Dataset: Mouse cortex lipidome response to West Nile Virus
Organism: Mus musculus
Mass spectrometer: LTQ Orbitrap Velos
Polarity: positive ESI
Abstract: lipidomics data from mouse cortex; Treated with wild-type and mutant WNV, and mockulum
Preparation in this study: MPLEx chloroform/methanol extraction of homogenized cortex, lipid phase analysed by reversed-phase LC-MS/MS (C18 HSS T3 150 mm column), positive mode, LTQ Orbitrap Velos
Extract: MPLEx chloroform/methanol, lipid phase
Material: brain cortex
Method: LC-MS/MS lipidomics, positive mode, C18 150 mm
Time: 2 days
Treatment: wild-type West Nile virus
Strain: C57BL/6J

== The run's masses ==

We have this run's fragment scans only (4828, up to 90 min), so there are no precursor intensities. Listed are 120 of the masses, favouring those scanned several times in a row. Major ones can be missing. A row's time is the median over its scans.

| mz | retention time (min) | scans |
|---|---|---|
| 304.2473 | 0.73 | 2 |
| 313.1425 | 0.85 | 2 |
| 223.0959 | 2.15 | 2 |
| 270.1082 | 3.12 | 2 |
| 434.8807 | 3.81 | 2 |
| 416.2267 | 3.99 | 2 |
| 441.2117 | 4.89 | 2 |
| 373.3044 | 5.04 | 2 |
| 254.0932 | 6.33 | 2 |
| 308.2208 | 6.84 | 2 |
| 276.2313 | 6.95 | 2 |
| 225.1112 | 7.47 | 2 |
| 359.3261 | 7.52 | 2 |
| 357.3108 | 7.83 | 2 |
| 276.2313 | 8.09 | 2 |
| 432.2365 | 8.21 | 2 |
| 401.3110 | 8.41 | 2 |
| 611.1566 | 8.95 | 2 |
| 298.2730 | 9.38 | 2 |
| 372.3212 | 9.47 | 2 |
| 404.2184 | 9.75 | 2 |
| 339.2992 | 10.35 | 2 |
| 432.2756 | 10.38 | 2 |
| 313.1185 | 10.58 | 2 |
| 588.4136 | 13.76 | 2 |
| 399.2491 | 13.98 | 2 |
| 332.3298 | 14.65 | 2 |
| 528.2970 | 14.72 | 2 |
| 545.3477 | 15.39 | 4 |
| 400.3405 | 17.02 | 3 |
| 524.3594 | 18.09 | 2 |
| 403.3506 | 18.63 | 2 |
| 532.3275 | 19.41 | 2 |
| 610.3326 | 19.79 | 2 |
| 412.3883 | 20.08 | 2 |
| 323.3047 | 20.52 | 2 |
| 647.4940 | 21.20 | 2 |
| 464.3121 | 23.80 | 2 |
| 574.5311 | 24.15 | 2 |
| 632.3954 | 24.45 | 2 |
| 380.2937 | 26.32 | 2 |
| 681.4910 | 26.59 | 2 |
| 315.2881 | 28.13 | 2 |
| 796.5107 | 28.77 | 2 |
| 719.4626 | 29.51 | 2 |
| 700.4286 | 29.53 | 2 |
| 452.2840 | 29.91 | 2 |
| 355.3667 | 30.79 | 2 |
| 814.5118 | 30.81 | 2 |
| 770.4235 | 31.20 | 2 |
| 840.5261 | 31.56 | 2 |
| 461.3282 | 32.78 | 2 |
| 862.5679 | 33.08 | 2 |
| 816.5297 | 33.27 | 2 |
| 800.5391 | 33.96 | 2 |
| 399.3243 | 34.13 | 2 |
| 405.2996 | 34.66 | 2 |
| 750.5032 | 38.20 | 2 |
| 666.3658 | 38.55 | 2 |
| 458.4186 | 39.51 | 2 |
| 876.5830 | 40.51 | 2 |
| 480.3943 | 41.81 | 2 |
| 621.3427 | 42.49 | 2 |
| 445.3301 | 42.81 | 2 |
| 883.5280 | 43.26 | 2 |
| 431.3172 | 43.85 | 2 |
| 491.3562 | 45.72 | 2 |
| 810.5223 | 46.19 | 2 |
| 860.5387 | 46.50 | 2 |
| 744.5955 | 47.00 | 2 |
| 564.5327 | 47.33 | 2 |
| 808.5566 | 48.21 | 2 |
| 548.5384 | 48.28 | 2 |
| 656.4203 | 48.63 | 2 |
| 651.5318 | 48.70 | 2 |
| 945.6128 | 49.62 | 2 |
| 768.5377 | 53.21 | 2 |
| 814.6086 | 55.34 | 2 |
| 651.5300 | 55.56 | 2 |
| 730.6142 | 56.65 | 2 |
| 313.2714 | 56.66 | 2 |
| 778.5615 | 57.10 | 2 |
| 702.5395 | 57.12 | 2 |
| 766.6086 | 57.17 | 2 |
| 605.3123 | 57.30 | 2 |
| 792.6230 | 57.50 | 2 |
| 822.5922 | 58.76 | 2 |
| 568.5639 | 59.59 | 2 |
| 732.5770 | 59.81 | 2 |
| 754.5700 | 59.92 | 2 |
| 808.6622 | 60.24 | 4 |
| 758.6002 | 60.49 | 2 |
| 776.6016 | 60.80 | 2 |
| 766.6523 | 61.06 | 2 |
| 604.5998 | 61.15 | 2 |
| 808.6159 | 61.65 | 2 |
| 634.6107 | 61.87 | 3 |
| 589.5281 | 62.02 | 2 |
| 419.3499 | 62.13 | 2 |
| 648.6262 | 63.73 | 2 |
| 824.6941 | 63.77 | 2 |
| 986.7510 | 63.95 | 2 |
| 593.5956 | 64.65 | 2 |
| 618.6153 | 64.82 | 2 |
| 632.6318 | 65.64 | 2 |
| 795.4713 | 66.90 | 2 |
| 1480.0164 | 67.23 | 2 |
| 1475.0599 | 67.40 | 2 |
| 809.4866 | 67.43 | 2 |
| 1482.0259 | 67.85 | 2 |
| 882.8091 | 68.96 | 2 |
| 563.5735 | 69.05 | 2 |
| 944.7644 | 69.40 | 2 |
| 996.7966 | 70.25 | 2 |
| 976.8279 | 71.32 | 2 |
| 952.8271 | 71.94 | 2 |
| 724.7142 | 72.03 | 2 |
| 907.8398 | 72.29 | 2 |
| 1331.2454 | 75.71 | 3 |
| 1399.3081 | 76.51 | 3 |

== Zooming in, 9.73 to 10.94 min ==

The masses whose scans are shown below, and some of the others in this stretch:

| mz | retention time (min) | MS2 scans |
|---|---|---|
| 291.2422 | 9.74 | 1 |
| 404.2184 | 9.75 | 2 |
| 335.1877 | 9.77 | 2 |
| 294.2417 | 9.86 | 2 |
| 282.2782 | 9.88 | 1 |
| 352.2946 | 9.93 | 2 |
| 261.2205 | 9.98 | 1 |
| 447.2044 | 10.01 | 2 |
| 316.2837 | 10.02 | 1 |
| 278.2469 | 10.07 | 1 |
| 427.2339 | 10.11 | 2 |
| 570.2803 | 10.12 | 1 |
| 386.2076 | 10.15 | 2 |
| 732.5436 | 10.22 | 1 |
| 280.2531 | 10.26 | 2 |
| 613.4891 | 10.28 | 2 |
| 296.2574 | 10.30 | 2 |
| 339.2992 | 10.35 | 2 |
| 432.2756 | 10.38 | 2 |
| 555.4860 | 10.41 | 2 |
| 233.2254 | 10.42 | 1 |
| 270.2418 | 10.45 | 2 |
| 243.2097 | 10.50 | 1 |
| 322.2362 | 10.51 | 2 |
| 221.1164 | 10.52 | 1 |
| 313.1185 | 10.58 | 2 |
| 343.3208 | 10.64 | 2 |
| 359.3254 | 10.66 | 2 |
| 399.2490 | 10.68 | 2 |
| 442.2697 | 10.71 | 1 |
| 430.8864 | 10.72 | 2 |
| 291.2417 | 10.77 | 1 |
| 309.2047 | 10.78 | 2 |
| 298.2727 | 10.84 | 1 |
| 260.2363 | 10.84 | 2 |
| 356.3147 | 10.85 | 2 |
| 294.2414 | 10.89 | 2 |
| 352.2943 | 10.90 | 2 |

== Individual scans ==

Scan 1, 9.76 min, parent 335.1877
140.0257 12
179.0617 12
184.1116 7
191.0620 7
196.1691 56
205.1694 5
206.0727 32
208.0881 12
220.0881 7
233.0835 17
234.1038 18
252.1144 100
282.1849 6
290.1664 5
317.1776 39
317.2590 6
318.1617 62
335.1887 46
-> C19H28ClN2O+; most likely C19H27ClN2O as [M+H]+. No structure assigned. Estimated probability 0.88.
Assigned peaks:
- m/z 335.1887 C19H28ClN2O+ precursor
- m/z 318.1617 C19H25ClNO+
- m/z 317.1776 C19H26ClN2+
- m/z 290.1664 C18H25ClN+
- m/z 252.1144 C14H19ClNO+
- m/z 234.1038 C14H17ClN+
- m/z 233.0835 C13H14ClN2+
- m/z 220.0881 C13H15ClN+
- m/z 208.0881 C12H15ClN+
- m/z 206.0727 C12H13ClN+
- m/z 205.1694 C13H21N2+
- m/z 196.1691 C12H22NO+
- m/z 191.0620 C12H12Cl+
- m/z 184.1116 C13H14N+
- m/z 179.0617 C11H12Cl+
- m/z 140.0257 C7H7ClN+

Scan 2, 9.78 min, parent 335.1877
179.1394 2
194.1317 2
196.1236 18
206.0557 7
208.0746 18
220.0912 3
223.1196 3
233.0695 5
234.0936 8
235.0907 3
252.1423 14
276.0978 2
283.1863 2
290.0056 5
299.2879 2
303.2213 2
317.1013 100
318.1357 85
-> Composition C19H28ClN2O+; not identified further. This scan alone may not settle the call. Some main peaks are unassigned, so the spectrum may be mixed.

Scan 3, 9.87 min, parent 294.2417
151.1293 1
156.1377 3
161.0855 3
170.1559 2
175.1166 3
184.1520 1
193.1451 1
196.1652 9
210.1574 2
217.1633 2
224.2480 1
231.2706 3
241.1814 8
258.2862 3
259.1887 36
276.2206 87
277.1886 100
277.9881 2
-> Composition C18H32NO2+; not identified further. This scan alone may not settle the call. Some main peaks are unassigned, so the spectrum may be mixed.

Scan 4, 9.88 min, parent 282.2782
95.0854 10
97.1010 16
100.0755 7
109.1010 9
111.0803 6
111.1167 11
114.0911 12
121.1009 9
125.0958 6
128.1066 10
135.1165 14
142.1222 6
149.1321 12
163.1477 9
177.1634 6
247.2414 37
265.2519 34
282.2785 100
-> Tentatively the lipid FA 18:1 amide (C18H35NO, [M+H]+). Estimated probability 0.53.
Assigned peaks:
- m/z 282.2785 C18H36NO+ precursor
- m/z 265.2519 C18H33O+
- m/z 247.2414 C18H31+
- m/z 149.1321 C11H17+
- m/z 142.1222 C8H16NO+
- m/z 135.1165 C10H15+
- m/z 128.1066 C7H14NO+
- m/z 125.0958 C8H13O+
- m/z 121.1009 C9H13+
- m/z 114.0911 C6H12NO+
- m/z 111.1167 C8H15+
- m/z 111.0803 C7H11O+
- m/z 109.1010 C8H13+
- m/z 100.0755 C5H10NO+
- m/z 97.1010 C7H13+
- m/z 95.0854 C7H11+

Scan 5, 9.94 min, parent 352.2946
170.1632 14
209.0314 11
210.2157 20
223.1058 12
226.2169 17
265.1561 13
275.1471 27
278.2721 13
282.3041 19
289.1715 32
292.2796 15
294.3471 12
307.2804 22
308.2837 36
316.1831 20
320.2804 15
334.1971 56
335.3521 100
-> No confident formula. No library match.

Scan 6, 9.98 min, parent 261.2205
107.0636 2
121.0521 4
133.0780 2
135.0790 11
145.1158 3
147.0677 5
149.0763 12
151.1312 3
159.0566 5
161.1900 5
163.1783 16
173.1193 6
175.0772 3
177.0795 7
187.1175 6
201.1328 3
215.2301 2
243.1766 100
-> Composition C18H29O+; not identified further. This scan alone may not settle the call. Some main peaks are unassigned, so the spectrum may be mixed.

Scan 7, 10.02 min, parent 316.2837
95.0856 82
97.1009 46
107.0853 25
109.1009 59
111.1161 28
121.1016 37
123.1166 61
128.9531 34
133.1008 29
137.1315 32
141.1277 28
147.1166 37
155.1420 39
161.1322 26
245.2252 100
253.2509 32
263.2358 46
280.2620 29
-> Composition C18H38NO3+; not identified further. Estimated probability 1.00.
Assigned peaks:
- m/z 280.2620 C18H34NO+
- m/z 263.2358 C18H31O+
- m/z 253.2509 C17H33O+
- m/z 245.2252 C18H29+
- m/z 161.1322 C12H17+
- m/z 155.1420 C10H19O+
- m/z 147.1166 C11H15+
- m/z 141.1277 C9H17O+
- m/z 137.1315 C10H17+
- m/z 133.1008 C10H13+
- m/z 123.1166 C9H15+
- m/z 121.1016 C9H13+
- m/z 111.1161 C8H15+
- m/z 109.1009 C8H13+
- m/z 107.0853 C8H11+
- m/z 97.1009 C7H13+
- m/z 95.0856 C7H11+

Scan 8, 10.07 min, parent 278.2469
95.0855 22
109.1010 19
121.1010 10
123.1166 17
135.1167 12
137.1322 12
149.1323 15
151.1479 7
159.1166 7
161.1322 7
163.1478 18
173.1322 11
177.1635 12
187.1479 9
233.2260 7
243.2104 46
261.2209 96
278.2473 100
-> Composition C18H32NO+; not identified further. Estimated probability 0.98.
Assigned peaks:
- m/z 278.2473 C18H32NO+ precursor
- m/z 261.2209 C18H29O+
- m/z 243.2104 C18H27+
- m/z 233.2260 C17H29+
- m/z 177.1635 C13H21+
- m/z 163.1478 C12H19+
- m/z 161.1322 C12H17+
- m/z 151.1479 C11H19+
- m/z 149.1323 C11H17+
- m/z 137.1322 C10H17+
- m/z 135.1167 C10H15+
- m/z 123.1166 C9H15+
- m/z 121.1010 C9H13+
- m/z 109.1010 C8H13+
- m/z 95.0855 C7H11+

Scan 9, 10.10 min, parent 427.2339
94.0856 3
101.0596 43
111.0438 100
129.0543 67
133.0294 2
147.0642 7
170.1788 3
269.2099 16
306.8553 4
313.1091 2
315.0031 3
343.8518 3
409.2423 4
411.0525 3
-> Low-mass fragments fit 129.0543 C6H9O3+, 111.0438 C6H7O2+, 101.0596 C5H9O2+. No confident formula. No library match.

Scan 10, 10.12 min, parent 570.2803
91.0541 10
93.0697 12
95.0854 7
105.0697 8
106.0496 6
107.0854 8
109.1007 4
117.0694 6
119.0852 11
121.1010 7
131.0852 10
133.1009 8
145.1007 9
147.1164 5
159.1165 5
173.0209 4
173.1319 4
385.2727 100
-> LPS 22:6, C28H44NO9P, [M+H]+ (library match). Class: lysophosphatidylserine.
Assigned peaks:
- m/z 385.2727 C25H37O3+
- m/z 173.1319 C13H17+
- m/z 173.0209 C3H10O6P+
- m/z 159.1165 C12H15+
- m/z 147.1164 C11H15+
- m/z 145.1007 C11H13+
- m/z 133.1009 C10H13+
- m/z 131.0852 C10H11+
- m/z 121.1010 C9H13+
- m/z 119.0852 C9H11+
- m/z 117.0694 C9H9+
- m/z 109.1007 C8H13+
- m/z 107.0854 C8H11+
- m/z 106.0496 C3H8NO3+
- m/z 105.0697 C8H9+
- m/z 95.0854 C7H11+
- m/z 93.0697 C7H9+
- m/z 91.0541 C7H7+

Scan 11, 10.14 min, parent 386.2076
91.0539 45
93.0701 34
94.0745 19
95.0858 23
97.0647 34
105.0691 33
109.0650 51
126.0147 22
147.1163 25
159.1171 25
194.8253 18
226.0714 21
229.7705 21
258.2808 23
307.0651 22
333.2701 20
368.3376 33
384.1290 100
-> Best ion formula, uncertain: C19H33NO5P+.

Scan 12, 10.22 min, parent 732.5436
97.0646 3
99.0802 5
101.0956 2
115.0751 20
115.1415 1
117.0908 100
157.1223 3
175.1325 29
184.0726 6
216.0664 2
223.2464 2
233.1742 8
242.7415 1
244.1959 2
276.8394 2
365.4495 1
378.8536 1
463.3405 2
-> Likely PPG (12), CC(O)COC(C)COC(C)COC(C)COC(C)COC(C)COC(C)COC(C)COC(C)COC(C)COC(C)COC(C)CO (C36H74O13, [M+NH4]+). Estimated probability 0.88. Likely class: Organooxygen compounds.
Assigned peaks:
- m/z 233.1742 C12H25O4+
- m/z 175.1325 C9H19O3+
- m/z 117.0908 C6H13O2+
- m/z 115.0751 C6H11O2+
- m/z 99.0802 C6H11O+
Candidates for C36H74O13 [M+NH4]+, with the chance of each:
- 88% PPG (12), CC(O)COC(C)COC(C)COC(C)COC(C)COC(C)COC(C)COC(C)COC(C)COC(C)COC(C)COC(C)CO
- 12% other

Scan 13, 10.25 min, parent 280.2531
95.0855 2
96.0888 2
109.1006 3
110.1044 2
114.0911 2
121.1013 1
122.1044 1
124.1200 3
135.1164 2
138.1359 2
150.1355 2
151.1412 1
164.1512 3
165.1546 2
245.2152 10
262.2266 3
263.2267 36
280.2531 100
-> Mass differences fit NH3 to 263.2267. No confident formula. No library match.

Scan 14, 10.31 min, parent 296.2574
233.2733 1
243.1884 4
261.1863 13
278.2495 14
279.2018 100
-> Composition C18H34NO2+; not identified further. This scan alone may not settle the call. Some main peaks are unassigned, so the spectrum may be mixed.

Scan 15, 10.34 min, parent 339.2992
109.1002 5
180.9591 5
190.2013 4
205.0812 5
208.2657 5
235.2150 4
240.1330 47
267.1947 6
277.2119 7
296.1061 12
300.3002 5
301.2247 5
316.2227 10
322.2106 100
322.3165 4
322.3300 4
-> Composition C20H39N2O2+; not identified further. This scan alone may not settle the call.

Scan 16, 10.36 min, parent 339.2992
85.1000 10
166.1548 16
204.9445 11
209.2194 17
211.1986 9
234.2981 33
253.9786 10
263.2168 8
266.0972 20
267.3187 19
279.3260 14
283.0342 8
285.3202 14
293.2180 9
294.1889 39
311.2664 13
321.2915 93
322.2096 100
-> Composition C20H39N2O2+; not identified further. This scan alone may not settle the call.

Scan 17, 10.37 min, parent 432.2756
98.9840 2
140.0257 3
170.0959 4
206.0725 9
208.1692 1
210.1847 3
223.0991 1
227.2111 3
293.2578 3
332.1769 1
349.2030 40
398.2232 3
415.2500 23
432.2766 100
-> Mass differences fit NH3 to 415.2500. Formula candidates: C25H39ClN3O+, score 0.76. If right, neutral C25H38ClN3O, [M+H]+. Assuming C25H39ClN3O+: assigned product ions: 415.2500 C25H36ClN2O+, 349.2030 C20H30ClN2O+, 293.2578 C18H33N2O+, 227.2111 C13H27N2O+, 210.1847 C13H24NO+, 206.0725 C12H13ClN+, 170.0959 C12H12N+, 140.0257 C7H7ClN+. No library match.

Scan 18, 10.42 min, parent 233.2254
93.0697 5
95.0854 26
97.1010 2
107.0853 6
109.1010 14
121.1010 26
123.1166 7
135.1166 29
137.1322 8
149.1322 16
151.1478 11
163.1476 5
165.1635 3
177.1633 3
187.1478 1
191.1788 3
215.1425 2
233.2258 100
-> Composition C17H29+; not identified further. Estimated probability 1.00.
Assigned peaks:
- m/z 233.2258 C17H29+ precursor
- m/z 191.1788 C14H23+
- m/z 177.1633 C13H21+
- m/z 165.1635 C12H21+
- m/z 163.1476 C12H19+
- m/z 151.1478 C11H19+
- m/z 149.1322 C11H17+
- m/z 137.1322 C10H17+
- m/z 135.1166 C10H15+
- m/z 123.1166 C9H15+
- m/z 121.1010 C9H13+
- m/z 109.1010 C8H13+
- m/z 107.0853 C8H11+
- m/z 97.1010 C7H13+
- m/z 95.0854 C7H11+
- m/z 93.0697 C7H9+
Candidates for C17H30O [M+H-H2O]+, with the chance of each:
- 15% heptadeca-7,9,12-trien-6-ol, CCCCC=CCC=CC=CC(O)CCCCC
- 3% C=CCCCCCC(O)C=CC=CCCCCC (in silico)
- 82% other

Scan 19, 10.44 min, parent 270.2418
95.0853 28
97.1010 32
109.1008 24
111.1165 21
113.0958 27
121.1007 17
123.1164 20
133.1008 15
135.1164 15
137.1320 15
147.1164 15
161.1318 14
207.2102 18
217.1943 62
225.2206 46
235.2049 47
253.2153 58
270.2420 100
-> Composition C16H32NO2+; not identified further. Estimated probability 0.99.
Assigned peaks:
- m/z 270.2420 C16H32NO2+ precursor
- m/z 253.2153 C16H29O2+
- m/z 235.2049 C16H27O+
- m/z 225.2206 C15H29O+
- m/z 217.1943 C16H25+
- m/z 207.2102 C15H27+
- m/z 147.1164 C11H15+
- m/z 137.1320 C10H17+
- m/z 135.1164 C10H15+
- m/z 133.1008 C10H13+
- m/z 123.1164 C9H15+
- m/z 121.1007 C9H13+
- m/z 113.0958 C7H13O+
- m/z 111.1165 C8H15+
- m/z 109.1008 C8H13+
- m/z 97.1010 C7H13+
- m/z 95.0853 C7H11+

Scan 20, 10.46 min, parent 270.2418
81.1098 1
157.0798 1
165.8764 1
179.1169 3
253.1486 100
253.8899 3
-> Best ion formula, uncertain: C16H32NO2+. Some main peaks are unassigned, so the spectrum may be mixed.

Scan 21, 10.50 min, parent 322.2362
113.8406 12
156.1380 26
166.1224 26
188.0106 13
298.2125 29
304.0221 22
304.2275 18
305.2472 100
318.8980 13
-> Best ion formula, uncertain: C19H32NO3+.

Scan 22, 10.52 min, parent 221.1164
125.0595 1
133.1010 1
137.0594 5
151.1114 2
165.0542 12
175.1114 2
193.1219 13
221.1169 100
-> Composition C13H17O3+; not identified further. Estimated probability 1.00.
Assigned peaks:
- m/z 221.1169 C13H17O3+ precursor
- m/z 193.1219 C12H17O2+
- m/z 175.1114 C12H15O+
- m/z 165.0542 C9H9O3+
- m/z 151.1114 C10H15O+
- m/z 137.0594 C8H9O2+
- m/z 133.1010 C10H13+
- m/z 125.0595 C7H9O2+

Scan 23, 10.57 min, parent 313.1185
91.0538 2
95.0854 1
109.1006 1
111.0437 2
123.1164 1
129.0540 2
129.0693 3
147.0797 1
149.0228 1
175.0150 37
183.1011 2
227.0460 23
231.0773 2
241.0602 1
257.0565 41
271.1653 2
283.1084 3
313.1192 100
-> Mass differences fit C4H8 to 257.0565. Formula candidates: C15H22O5P+, score 0.62. If right, neutral C15H21O5P, [M+H]+. Assuming C15H22O5P+: fragments: 283.1084 C14H20O4P+, 257.0565 C11H14O5P+, 231.0773 C10H16O4P+, 227.0460 C10H12O4P+, 175.0150 C6H8O4P+, 129.0693 C10H9+, 111.0437 C6H7O2+, 91.0538 C7H7+. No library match.

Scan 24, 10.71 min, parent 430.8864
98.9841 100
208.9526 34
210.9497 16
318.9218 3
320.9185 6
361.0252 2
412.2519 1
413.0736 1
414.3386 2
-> Reads as inorganic or metal-containing ion. Estimated probability 0.80.

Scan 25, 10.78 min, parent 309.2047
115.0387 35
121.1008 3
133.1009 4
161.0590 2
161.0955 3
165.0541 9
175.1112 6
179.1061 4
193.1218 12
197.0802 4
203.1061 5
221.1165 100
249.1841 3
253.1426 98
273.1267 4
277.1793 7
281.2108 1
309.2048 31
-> Composition C18H29O4+; not identified further. Estimated probability 0.99.
Assigned peaks:
- m/z 309.2048 C18H29O4+ precursor
- m/z 277.1793 C17H25O3+
- m/z 253.1426 C14H21O4+
- m/z 221.1165 C13H17O3+
- m/z 197.0802 C10H13O4+
- m/z 193.1218 C12H17O2+
- m/z 175.1112 C12H15O+
- m/z 165.0541 C9H9O3+
- m/z 133.1009 C10H13+
- m/z 115.0387 C5H7O3+

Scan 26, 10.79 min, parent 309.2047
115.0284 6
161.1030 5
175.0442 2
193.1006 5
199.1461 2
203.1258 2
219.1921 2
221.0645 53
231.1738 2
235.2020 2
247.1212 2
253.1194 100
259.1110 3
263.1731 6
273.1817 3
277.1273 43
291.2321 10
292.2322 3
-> Composition C18H29O4+; not identified further. This scan alone may not settle the call. Some main peaks are unassigned, so the spectrum may be mixed.

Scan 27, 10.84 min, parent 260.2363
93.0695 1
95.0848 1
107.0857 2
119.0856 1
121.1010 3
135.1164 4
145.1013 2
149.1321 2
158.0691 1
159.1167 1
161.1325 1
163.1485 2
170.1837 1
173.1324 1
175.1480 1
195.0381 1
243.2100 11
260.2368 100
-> Composition C18H30N+; not identified further. Estimated probability 0.94.
Assigned peaks:
- m/z 260.2368 C18H30N+ precursor
- m/z 243.2100 C18H27+
- m/z 175.1480 C13H19+
- m/z 173.1324 C13H17+
- m/z 163.1485 C12H19+
- m/z 161.1325 C12H17+
- m/z 159.1167 C12H15+
- m/z 149.1321 C11H17+
- m/z 145.1013 C11H13+
- m/z 135.1164 C10H15+
- m/z 121.1010 C9H13+
- m/z 119.0856 C9H11+
- m/z 107.0857 C8H11+
- m/z 95.0848 C7H11+
- m/z 93.0695 C7H9+

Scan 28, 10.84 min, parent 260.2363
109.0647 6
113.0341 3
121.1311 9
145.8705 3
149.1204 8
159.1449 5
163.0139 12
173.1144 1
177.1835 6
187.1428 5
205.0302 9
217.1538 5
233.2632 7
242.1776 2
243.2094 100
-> Best ion formula, uncertain: C18H30N+. Estimated probability 0.77.
Assigned peaks:
- m/z 243.2094 C18H27+

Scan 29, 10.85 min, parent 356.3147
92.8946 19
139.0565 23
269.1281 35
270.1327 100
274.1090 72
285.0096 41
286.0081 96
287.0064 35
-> Best ion formula, uncertain: C21H42NO3+. This scan alone may not settle the call.

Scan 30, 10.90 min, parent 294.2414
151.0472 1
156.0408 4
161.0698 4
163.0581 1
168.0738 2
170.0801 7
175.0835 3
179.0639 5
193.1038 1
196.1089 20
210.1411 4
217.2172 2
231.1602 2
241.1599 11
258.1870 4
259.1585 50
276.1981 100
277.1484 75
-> Best ion formula, uncertain: C18H32NO2+. This scan alone may not settle the call. Some main peaks are unassigned, so the spectrum may be mixed.

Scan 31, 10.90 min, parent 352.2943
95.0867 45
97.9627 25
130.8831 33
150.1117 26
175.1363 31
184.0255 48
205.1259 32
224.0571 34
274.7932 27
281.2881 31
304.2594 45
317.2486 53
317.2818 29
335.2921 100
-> Best ion formula, uncertain: C20H38N3O2+. This scan alone may not settle the call.

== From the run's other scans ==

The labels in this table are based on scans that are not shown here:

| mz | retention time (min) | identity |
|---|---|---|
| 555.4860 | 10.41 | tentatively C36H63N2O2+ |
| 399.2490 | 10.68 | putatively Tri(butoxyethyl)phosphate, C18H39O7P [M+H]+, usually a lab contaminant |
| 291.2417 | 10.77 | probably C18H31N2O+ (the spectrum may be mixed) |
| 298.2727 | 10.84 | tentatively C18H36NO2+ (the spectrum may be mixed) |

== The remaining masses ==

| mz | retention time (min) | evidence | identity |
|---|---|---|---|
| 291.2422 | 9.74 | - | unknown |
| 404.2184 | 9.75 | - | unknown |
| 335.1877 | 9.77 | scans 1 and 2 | probably C19H27ClN2O [M+H]+ |
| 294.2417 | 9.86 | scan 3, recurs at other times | probably C18H32NO2+ (the spectrum may be mixed) (perhaps background, or a peak's tail) |
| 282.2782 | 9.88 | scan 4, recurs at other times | tentatively FA 18:1 amide, C18H35NO [M+H]+, usually a lab contaminant (perhaps background, or a peak's tail) |
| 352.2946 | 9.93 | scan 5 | unknown |
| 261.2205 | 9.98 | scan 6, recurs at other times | probably C18H29O+ (the spectrum may be mixed) (perhaps background, or a peak's tail) |
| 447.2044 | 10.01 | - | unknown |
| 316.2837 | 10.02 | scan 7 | C18H38NO3+ |
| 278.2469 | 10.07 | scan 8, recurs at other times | C18H32NO+ (perhaps background, or a peak's tail) |
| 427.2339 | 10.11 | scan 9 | unknown |
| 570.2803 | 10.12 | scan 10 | putatively LPS 22:6, C28H44NO9P [M+H]+ |
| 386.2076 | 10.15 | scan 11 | tentatively C19H33NO5P+ |
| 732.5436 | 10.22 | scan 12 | likely PPG (12), C36H74O13 [M+NH4]+, usually a lab contaminant |
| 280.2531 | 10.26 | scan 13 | unknown |
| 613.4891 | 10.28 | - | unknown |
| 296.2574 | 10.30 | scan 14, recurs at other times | probably C18H34NO2+ (the spectrum may be mixed) (perhaps background, or a peak's tail) |
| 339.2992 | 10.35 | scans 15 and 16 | probably C20H39N2O2+ |
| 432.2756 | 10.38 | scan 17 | unknown |
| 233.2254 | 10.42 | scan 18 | C17H29+ |
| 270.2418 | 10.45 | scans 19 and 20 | C16H32NO2+ |
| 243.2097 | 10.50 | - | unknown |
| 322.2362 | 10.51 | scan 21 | tentatively C19H32NO3+ |
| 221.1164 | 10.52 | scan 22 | C13H17O3+ |
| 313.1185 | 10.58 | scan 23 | unknown |
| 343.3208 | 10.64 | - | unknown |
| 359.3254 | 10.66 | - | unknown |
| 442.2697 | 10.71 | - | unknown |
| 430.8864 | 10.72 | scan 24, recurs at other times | probably an inorganic or metal-containing ion (perhaps background, or a peak's tail) |
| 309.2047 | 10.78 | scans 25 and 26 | C18H29O4+ |
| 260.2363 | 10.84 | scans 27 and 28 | C18H30N+ |
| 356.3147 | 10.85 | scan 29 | tentatively C21H42NO3+ |
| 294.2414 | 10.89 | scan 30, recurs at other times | tentatively C18H32NO2+ (the spectrum may be mixed) (perhaps background, or a peak's tail) |
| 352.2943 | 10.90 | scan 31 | tentatively C20H38N3O2+ |